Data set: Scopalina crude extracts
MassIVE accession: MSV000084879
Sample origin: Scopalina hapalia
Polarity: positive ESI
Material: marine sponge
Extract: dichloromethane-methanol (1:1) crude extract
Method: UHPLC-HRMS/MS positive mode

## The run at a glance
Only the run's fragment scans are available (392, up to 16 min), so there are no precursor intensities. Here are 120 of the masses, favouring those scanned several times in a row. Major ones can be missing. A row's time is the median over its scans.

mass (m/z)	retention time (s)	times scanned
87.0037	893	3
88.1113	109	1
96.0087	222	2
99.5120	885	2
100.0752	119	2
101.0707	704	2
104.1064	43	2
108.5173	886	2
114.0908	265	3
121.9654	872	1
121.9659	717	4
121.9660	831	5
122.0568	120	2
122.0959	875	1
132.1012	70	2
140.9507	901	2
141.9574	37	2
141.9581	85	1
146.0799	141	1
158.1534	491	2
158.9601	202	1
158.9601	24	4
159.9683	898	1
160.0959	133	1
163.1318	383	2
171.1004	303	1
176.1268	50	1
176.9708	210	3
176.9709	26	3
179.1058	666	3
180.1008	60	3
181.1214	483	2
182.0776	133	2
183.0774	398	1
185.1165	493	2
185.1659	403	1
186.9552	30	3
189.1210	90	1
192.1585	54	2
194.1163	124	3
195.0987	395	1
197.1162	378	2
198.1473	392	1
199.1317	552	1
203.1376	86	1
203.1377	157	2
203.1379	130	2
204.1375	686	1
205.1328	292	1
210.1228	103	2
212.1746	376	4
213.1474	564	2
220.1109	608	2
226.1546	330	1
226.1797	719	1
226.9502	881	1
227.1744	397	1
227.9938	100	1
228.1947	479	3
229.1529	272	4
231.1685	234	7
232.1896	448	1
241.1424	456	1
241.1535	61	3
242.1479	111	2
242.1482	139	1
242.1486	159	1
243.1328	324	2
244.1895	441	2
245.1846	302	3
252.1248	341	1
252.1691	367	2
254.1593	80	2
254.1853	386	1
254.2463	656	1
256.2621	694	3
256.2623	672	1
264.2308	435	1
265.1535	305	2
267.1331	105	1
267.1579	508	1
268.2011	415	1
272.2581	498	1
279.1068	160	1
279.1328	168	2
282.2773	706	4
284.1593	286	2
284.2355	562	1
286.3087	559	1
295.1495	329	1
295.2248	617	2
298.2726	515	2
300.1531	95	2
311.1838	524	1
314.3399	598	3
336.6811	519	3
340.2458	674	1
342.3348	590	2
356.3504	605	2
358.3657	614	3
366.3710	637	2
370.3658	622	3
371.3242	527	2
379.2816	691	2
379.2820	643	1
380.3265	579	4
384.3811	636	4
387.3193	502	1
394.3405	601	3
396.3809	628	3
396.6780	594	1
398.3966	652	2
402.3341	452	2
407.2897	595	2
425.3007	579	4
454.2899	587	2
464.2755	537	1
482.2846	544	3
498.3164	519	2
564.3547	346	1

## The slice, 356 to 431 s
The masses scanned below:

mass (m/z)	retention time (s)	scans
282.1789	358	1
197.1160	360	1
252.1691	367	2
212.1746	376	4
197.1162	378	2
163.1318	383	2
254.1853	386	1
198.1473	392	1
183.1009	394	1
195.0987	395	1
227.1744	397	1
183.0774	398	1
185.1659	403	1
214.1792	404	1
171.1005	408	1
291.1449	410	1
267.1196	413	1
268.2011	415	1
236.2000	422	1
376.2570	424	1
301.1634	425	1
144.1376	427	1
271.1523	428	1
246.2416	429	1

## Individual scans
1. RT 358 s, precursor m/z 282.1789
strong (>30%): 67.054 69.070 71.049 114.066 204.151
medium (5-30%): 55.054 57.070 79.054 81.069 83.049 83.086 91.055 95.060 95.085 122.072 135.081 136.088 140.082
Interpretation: Best ion formula, uncertain: C14H24N3O3+. This spectrum alone may not be enough to confirm it. Confidence 0.54.
Assigned peaks: 204.151 = C12H18N3+ loss of C2H6O3; 140.082 = C6H10N3O+; 136.088 = C7H10N3+; 135.081 = C9H11O+; 122.072 = C6H8N3+; 114.066 = C4H8N3O+; 95.085 = C7H11+; 95.060 = C5H7N2+; 91.055 = C7H7+; 83.086 = C6H11+; 83.049 = C5H7O+; 79.054 = C6H7+; 71.049 = C4H7O+; 69.070 = C5H9+; 67.054 = C5H7+; 57.070 = C4H9+; 55.054 = C4H7+

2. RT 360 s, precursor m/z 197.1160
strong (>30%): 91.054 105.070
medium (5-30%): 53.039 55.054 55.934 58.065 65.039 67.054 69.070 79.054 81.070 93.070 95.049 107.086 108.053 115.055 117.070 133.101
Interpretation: Ion C11H17O3+, likely [M+H]+ of C11H16O3; structure open. Confidence 0.95.
Assigned peaks: 133.101 = C10H13+ loss of CH2O2 + H2O; 117.070 = C9H9+; 115.055 = C9H7+; 107.086 = C8H11+ loss of C3H6O3; 105.070 = C8H9+ loss of C3H8O3; 95.049 = C6H7O+; 93.070 = C7H9+; 91.054 = C7H7+; 81.070 = C6H9+; 79.054 = C6H7+; 69.070 = C5H9+; 67.054 = C5H7+; 65.039 = C5H5+; 55.054 = C4H7+; 53.039 = C4H5+
Structure candidates for C11H16O3 [M+H]+, most likely first: Loliolide, CC1(C)CC(O)CC2(C)OC(=O)C=C12: 0.15; something else: 0.85

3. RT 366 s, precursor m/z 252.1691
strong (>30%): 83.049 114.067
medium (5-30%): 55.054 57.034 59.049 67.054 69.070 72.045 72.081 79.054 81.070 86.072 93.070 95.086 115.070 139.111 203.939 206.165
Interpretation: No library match. Tentative formulas, best first: C13H22N3O2+ 0.88. The first would be C13H21N3O2 as [M+H]+. If C13H22N3O2+: assigned ions: 206.165 C12H20N3+, 139.111 C9H15O+, 114.067 C4H8N3O+, 95.086 C7H11+, 93.070 C7H9+, 86.072 C3H8N3+, 83.049 C5H7O+, 81.070 C6H9+, 79.054 C6H7+, 72.081 C4H10N+, 72.045 C3H6NO+, 69.070 C5H9+, 67.054 C5H7+, 59.049 C3H7O+, 57.034 C3H5O+, 55.054 C4H7+.

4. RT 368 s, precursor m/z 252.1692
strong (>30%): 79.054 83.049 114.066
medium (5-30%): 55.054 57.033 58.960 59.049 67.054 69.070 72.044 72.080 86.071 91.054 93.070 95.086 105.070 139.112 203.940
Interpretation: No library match. Tentative formulas, best first: C13H22N3O2+ 0.45. By mass alone: 139.112 C9H15O+, 114.066 C4H8N3O+, 105.070 C8H9+, 95.086 C7H11+, 93.070 C7H9+, 91.054 C7H7+, 86.071 C3H8N3+, 83.049 C5H7O+, 79.054 C6H7+, 72.080 C4H10N+, 69.070 C5H9+, 67.054 C5H7+, 59.049 C3H7O+, 57.033 C3H5O+, 55.054 C4H7+.

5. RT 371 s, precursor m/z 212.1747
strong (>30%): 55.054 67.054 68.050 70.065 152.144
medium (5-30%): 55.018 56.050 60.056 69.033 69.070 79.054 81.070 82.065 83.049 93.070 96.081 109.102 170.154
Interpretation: Tentatively 6-epi-monanchorin, CCCCCC1OC2CCC1NC(=N)N2 or a related isomer (C11H21N3O, [M+H]+). Confidence 0.50.
Assigned peaks: 170.154 = C10H20NO+ loss of CH2N2; 152.144 = C10H18N+ loss of CH4N2O; 109.102 = C8H13+; 96.081 = C6H10N+; 93.070 = C7H9+; 83.049 = C5H7O+; 82.065 = C5H8N+; 81.070 = C6H9+; 79.054 = C6H7+; 70.065 = C4H8N+; 69.070 = C5H9+; 69.033 = C4H5O+; 68.050 = C4H6N+; 67.054 = C5H7+; 56.050 = C3H6N+; 55.054 = C4H7+; 55.018 = C3H3O+
Structure candidates for C11H21N3O [M+H]+, most likely first: 6-epi-monanchorin, CCCCCC1OC2CCC1NC(=N)N2: 0.26; 5-pentyl-9-oxa-2,4-diazabicyclo[4.2.1]non-2-en-3-amine, CCCCCC1N=C(N)NC2CCC1O2: 0.09; something else: 0.65

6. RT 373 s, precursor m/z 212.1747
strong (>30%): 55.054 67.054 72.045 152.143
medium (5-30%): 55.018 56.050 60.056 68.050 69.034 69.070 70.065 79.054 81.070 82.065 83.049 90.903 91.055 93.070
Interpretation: Ion C11H22N3O+, likely [M+H]+ of C11H21N3O; structure open. Confidence 0.79.
Assigned peaks: 152.143 = C10H18N+ loss of CH4N2O; 93.070 = C7H9+; 91.055 = C7H7+; 83.049 = C5H7O+; 82.065 = C5H8N+; 81.070 = C6H9+; 79.054 = C6H7+; 72.045 = C3H6NO+; 70.065 = C4H8N+; 69.070 = C5H9+; 69.034 = C4H5O+; 68.050 = C4H6N+; 67.054 = C5H7+; 56.050 = C3H6N+; 55.054 = C4H7+; 55.018 = C3H3O+
Structure candidates for C11H21N3O [M+H]+, most likely first: 6-epi-monanchorin, CCCCCC1OC2CCC1NC(=N)N2: 0.26; 5-pentyl-9-oxa-2,4-diazabicyclo[4.2.1]non-2-en-3-amine, CCCCCC1N=C(N)NC2CCC1O2: 0.09; something else: 0.65

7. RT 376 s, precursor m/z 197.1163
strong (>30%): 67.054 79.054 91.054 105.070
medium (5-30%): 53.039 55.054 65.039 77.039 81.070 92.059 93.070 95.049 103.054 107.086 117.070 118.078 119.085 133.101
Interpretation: Ion C11H17O3+, likely [M+H]+ of C11H16O3; structure open. Confidence 0.96.
Assigned peaks: 133.101 = C10H13+ loss of CH2O2 + H2O; 119.085 = C9H11+ loss of C2H6O3; 117.070 = C9H9+; 107.086 = C8H11+ loss of C3H6O3; 105.070 = C8H9+ loss of C3H8O3; 103.054 = C8H7+; 95.049 = C6H7O+; 93.070 = C7H9+; 91.054 = C7H7+; 81.070 = C6H9+; 79.054 = C6H7+; 77.039 = C6H5+; 67.054 = C5H7+; 65.039 = C5H5+; 55.054 = C4H7+; 53.039 = C4H5+
Structure candidates for C11H16O3 [M+H]+, most likely first: Loliolide, CC1(C)CC(O)CC2(C)OC(=O)C=C12: 0.15; something else: 0.85

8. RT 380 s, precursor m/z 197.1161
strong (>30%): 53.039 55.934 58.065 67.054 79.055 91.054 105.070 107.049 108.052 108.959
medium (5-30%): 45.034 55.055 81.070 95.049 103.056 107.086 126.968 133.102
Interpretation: Ion C11H17O3+, likely [M+H]+ of C11H16O3; structure open. Confidence 0.88.
Assigned peaks: 133.102 = C10H13+ loss of CH2O2 + H2O; 107.086 = C8H11+ loss of C3H6O3; 107.049 = C7H7O+ loss of C4H10O2; 105.070 = C8H9+ loss of C3H8O3; 95.049 = C6H7O+; 91.054 = C7H7+; 81.070 = C6H9+; 79.055 = C6H7+; 67.054 = C5H7+; 55.055 = C4H7+; 53.039 = C4H5+; 45.034 = C2H5O+
Structure candidates for C11H16O3 [M+H]+, most likely first: Loliolide, CC1(C)CC(O)CC2(C)OC(=O)C=C12: 0.14; something else: 0.86

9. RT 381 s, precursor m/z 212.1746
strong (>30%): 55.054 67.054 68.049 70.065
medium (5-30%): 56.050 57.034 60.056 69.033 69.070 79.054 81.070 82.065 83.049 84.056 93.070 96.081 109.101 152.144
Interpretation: Tentatively 6-epi-monanchorin, CCCCCC1OC2CCC1NC(=N)N2 or a related isomer (C11H21N3O, [M+H]+). Confidence 0.50.
Assigned peaks: 152.144 = C10H18N+ loss of CH4N2O; 109.101 = C8H13+; 96.081 = C6H10N+; 93.070 = C7H9+; 84.056 = C3H6N3+; 83.049 = C5H7O+; 82.065 = C5H8N+; 81.070 = C6H9+; 79.054 = C6H7+; 70.065 = C4H8N+; 69.070 = C5H9+; 69.033 = C4H5O+; 68.049 = C4H6N+; 67.054 = C5H7+; 57.034 = C3H5O+; 56.050 = C3H6N+; 55.054 = C4H7+
Structure candidates for C11H21N3O [M+H]+, most likely first: 6-epi-monanchorin, CCCCCC1OC2CCC1NC(=N)N2: 0.26; 5-pentyl-9-oxa-2,4-diazabicyclo[4.2.1]non-2-en-3-amine, CCCCCC1N=C(N)NC2CCC1O2: 0.09; something else: 0.65

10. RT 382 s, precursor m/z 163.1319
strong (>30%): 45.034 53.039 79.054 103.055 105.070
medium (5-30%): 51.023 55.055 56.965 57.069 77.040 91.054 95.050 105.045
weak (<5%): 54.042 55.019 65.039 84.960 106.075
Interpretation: Ion C8H19O3+, likely [M+H]+ of C8H18O3; structure open. Confidence 0.95.
Assigned peaks: 79.054 = C6H7+; 57.069 = C4H9+; 55.055 = C4H7+; 53.039 = C4H5+; 51.023 = C4H3+; 45.034 = C2H5O+

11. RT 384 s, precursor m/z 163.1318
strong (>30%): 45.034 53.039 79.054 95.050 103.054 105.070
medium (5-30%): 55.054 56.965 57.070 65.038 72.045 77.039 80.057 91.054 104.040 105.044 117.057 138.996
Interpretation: Ion C8H19O3+, likely [M+H]+ of C8H18O3; structure open. Confidence 0.95.
Assigned peaks: 79.054 = C6H7+; 65.038 = C5H5+; 57.070 = C4H9+; 55.054 = C4H7+; 53.039 = C4H5+; 45.034 = C2H5O+

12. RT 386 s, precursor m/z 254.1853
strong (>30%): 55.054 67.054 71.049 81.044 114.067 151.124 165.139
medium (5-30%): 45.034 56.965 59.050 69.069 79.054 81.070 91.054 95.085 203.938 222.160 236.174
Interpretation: Best ion formula, uncertain: C13H24N3O2+. This spectrum alone may not be enough to confirm it. Confidence 0.54.
Assigned peaks: 222.160 = C12H20N3O+ loss of CH4O; 165.139 = C10H17N2+ loss of C3H7NO2; 151.124 = C9H15N2+; 114.067 = C4H8N3O+; 95.085 = C7H11+; 91.054 = C7H7+; 81.070 = C6H9+; 81.044 = C4H5N2+; 79.054 = C6H7+; 71.049 = C4H7O+; 67.054 = C5H7+; 59.050 = C3H7O+; 55.054 = C4H7+; 45.034 = C2H5O+

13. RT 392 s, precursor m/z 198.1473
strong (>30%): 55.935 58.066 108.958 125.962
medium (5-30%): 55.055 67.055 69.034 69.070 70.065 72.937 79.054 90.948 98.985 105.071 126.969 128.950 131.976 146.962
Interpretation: Best ion formula, uncertain: C11H20NO2+. Much of the strong signal is not assigned to this ion.

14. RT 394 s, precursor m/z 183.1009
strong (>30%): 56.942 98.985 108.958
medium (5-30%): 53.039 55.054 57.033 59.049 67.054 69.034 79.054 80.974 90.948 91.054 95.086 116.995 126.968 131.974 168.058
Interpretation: Best ion formula, uncertain: C10H15O3+. Much of the strong signal is not assigned to this ion.

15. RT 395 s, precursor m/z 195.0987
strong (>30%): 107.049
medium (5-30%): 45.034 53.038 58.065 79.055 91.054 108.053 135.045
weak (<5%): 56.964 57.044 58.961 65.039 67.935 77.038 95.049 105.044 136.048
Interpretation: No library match. No formula scored well. By mass alone: 58.065 C3H8N+, 53.038 C4H5+, 45.034 C2H5O+.

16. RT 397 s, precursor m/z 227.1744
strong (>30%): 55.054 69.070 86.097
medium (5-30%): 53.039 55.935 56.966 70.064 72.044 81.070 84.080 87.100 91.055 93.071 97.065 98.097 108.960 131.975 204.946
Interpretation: Ion formula C12H23N2O2+; adduct and structure open. Confidence 0.91.
Assigned peaks: 98.097 = C6H12N+; 97.065 = C6H9O+; 93.071 = C7H9+; 91.055 = C7H7+; 86.097 = C5H12N+; 81.070 = C6H9+; 72.044 = C3H6NO+; 70.064 = C4H8N+; 69.070 = C5H9+; 55.054 = C4H7+; 53.039 = C4H5+

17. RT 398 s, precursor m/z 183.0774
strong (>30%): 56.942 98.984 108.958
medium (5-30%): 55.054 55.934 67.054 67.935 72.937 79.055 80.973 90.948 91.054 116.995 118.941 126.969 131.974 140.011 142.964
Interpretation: Best ion formula, uncertain: C6H16O4P+. Much of the strong signal is not assigned to this ion.

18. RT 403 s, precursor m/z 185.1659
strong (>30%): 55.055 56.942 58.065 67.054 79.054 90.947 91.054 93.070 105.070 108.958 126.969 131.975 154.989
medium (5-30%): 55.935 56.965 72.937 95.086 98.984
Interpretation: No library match. No formula scored well. By mass alone: 95.086 C7H11+, 67.054 C5H7+, 58.065 C3H8N+, 55.055 C4H7+.

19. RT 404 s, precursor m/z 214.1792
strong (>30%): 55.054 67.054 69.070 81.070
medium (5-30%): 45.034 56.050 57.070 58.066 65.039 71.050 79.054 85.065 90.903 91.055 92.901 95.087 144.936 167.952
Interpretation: Ion formula C12H24NO2+; adduct and structure open. Confidence 1.00.
Assigned peaks: 95.087 = C7H11+; 91.055 = C7H7+; 85.065 = C5H9O+; 81.070 = C6H9+; 79.054 = C6H7+; 71.050 = C4H7O+; 69.070 = C5H9+; 67.054 = C5H7+; 65.039 = C5H5+; 58.066 = C3H8N+; 57.070 = C4H9+; 56.050 = C3H6N+; 55.054 = C4H7+; 45.034 = C2H5O+

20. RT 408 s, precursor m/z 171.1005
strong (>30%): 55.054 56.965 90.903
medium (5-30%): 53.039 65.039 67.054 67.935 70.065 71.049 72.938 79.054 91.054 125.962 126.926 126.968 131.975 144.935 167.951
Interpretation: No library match. No formula scored well. By mass alone: 79.054 C6H7+, 67.054 C5H7+, 65.039 C5H5+, 55.054 C4H7+, 53.039 C4H5+.

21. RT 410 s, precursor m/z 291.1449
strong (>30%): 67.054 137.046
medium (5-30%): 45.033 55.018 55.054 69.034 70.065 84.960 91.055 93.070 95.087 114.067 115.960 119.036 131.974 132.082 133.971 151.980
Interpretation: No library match. No formula scored well. By mass alone: 93.070 C7H9+, 91.055 C7H7+, 70.065 C4H8N+, 69.034 C4H5O+, 67.054 C5H7+, 55.054 C4H7+, 55.018 C3H3O+, 45.033 C2H5O+.

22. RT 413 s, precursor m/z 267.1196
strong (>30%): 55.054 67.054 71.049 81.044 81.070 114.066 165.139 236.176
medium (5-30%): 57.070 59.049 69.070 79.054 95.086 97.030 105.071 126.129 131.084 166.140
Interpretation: Best ion formula, uncertain: C14H19O5+. This spectrum alone may not be enough to confirm it. Confidence 0.69.
Assigned peaks: 105.071 = C8H9+; 95.086 = C7H11+; 81.070 = C6H9+; 79.054 = C6H7+; 71.049 = C4H7O+; 69.070 = C5H9+; 67.054 = C5H7+; 59.049 = C3H7O+; 57.070 = C4H9+; 55.054 = C4H7+

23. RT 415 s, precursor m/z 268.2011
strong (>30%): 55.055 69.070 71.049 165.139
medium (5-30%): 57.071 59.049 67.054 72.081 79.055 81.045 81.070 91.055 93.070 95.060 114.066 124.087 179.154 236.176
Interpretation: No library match. Tentative formulas, best first: C14H26N3O2+ 0.56. The first would be C14H25N3O2 as [M+H]+. If C14H26N3O2+: fragments: 236.176 C13H22N3O+, 179.154 C11H19N2+, 165.139 C10H17N2+, 124.087 C6H10N3+, 114.066 C4H8N3O+, 95.060 C5H7N2+, 93.070 C7H9+, 91.055 C7H7+, 81.070 C6H9+, 81.045 C4H5N2+, 79.055 C6H7+, 72.081 C4H10N+, 71.049 C4H7O+, 69.070 C5H9+, 67.054 C5H7+, 59.049 C3H7O+, 55.055 C4H7+. Precursor loses CH4O to 236.176.

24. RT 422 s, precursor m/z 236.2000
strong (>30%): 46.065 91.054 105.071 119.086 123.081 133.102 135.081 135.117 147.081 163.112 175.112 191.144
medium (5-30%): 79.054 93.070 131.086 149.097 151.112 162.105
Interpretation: Ion C15H26NO+, likely [M+H]+ of C15H25NO; structure open. Confidence 0.93.
Assigned peaks: 191.144 = C13H19O+ loss of C2H7N; 163.112 = C11H15O+ loss of C4H11N; 162.105 = C11H14O+•; 151.112 = C10H15O+ loss of C5H11N; 149.097 = C10H13O+ loss of C5H13N; 135.117 = C10H15+; 135.081 = C9H11O+; 133.102 = C10H13+; 123.081 = C8H11O+; 119.086 = C9H11+; 105.071 = C8H9+; 93.070 = C7H9+; 91.054 = C7H7+; 79.054 = C6H7+; 46.065 = C2H8N+

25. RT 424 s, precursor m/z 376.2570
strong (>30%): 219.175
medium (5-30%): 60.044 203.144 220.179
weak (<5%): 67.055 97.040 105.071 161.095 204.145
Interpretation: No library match. Tentative formulas, best first: C21H34N3O3+ 0.64. The first would be C21H33N3O3 as [M+H]+. If C21H34N3O3+: assigned product ions: 219.175 C15H23O+, 203.144 C14H19O+, 60.044 C2H6NO+.

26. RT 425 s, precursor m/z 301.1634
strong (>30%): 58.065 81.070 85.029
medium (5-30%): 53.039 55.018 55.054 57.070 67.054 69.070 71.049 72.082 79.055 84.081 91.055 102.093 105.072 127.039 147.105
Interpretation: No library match. Tentative formulas, best first: C16H21N4O2+ 0.52. The first would be C16H20N4O2 as [M+H]+. If C16H21N4O2+: fragment formulas: 91.055 C7H7+, 85.029 C4H5O2+, 84.081 C5H10N+, 81.070 C6H9+, 79.055 C6H7+, 72.082 C4H10N+, 71.049 C4H7O+, 69.070 C5H9+, 67.054 C5H7+, 58.065 C3H8N+, 57.070 C4H9+, 55.054 C4H7+, 55.018 C3H3O+, 53.039 C4H5+.

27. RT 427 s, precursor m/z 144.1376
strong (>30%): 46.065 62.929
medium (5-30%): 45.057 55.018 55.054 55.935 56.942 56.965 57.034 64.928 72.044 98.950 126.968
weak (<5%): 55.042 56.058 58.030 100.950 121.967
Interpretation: Best ion formula, uncertain: C8H18NO+. Much of the strong signal is not assigned to this ion.

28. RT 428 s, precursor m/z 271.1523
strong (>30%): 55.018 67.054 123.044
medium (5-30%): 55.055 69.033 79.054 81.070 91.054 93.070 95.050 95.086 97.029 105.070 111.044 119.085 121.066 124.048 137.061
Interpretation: Ion C14H23O5+, likely [M+H]+ of C14H22O5; structure open. Confidence 0.97.
Assigned peaks: 137.061 = C8H9O2+; 123.044 = C7H7O2+; 121.066 = C8H9O+; 119.085 = C9H11+; 111.044 = C6H7O2+; 105.070 = C8H9+; 97.029 = C5H5O2+; 95.086 = C7H11+; 95.050 = C6H7O+; 93.070 = C7H9+; 91.054 = C7H7+; 81.070 = C6H9+; 79.054 = C6H7+; 69.033 = C4H5O+; 67.054 = C5H7+; 55.055 = C4H7+; 55.018 = C3H3O+

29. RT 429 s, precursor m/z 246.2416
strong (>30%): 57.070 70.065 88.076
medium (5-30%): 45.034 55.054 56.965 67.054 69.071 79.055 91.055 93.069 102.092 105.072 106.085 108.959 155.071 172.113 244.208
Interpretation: Ion formula C14H32NO2+; adduct and structure open. Confidence 0.99.
Assigned peaks: 93.069 = C7H9+; 79.055 = C6H7+; 69.071 = C5H9+; 67.054 = C5H7+; 57.070 = C4H9+; 55.054 = C4H7+; 45.034 = C2H5O+

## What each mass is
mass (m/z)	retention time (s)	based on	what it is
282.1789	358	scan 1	tentatively C14H24N3O3+
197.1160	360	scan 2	probably C11H16O3 [M+H]+
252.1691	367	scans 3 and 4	no label
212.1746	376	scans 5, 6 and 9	tentatively 6-epi-monanchorin or an isomer, C11H21N3O [M+H]+
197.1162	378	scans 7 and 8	probably C11H16O3 [M+H]+
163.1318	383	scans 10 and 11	probably C8H18O3 [M+H]+
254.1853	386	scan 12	tentatively C13H24N3O2+
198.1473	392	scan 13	tentatively C11H20NO2+ (the spectrum may be mixed)
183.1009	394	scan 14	tentatively C10H15O3+ (the spectrum may be mixed)
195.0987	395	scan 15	no label
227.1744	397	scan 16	C12H23N2O2+
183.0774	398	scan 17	tentatively C6H16O4P+ (the spectrum may be mixed)
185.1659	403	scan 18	no label
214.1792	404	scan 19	C12H24NO2+
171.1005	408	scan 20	no label
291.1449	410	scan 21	no label
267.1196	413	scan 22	tentatively C14H19O5+
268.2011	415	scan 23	no label
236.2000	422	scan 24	probably C15H25NO [M+H]+
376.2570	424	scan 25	no label
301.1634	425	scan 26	no label
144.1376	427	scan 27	tentatively C8H18NO+ (the spectrum may be mixed)
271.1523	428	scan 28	probably C14H22O5 [M+H]+
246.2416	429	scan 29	C14H32NO2+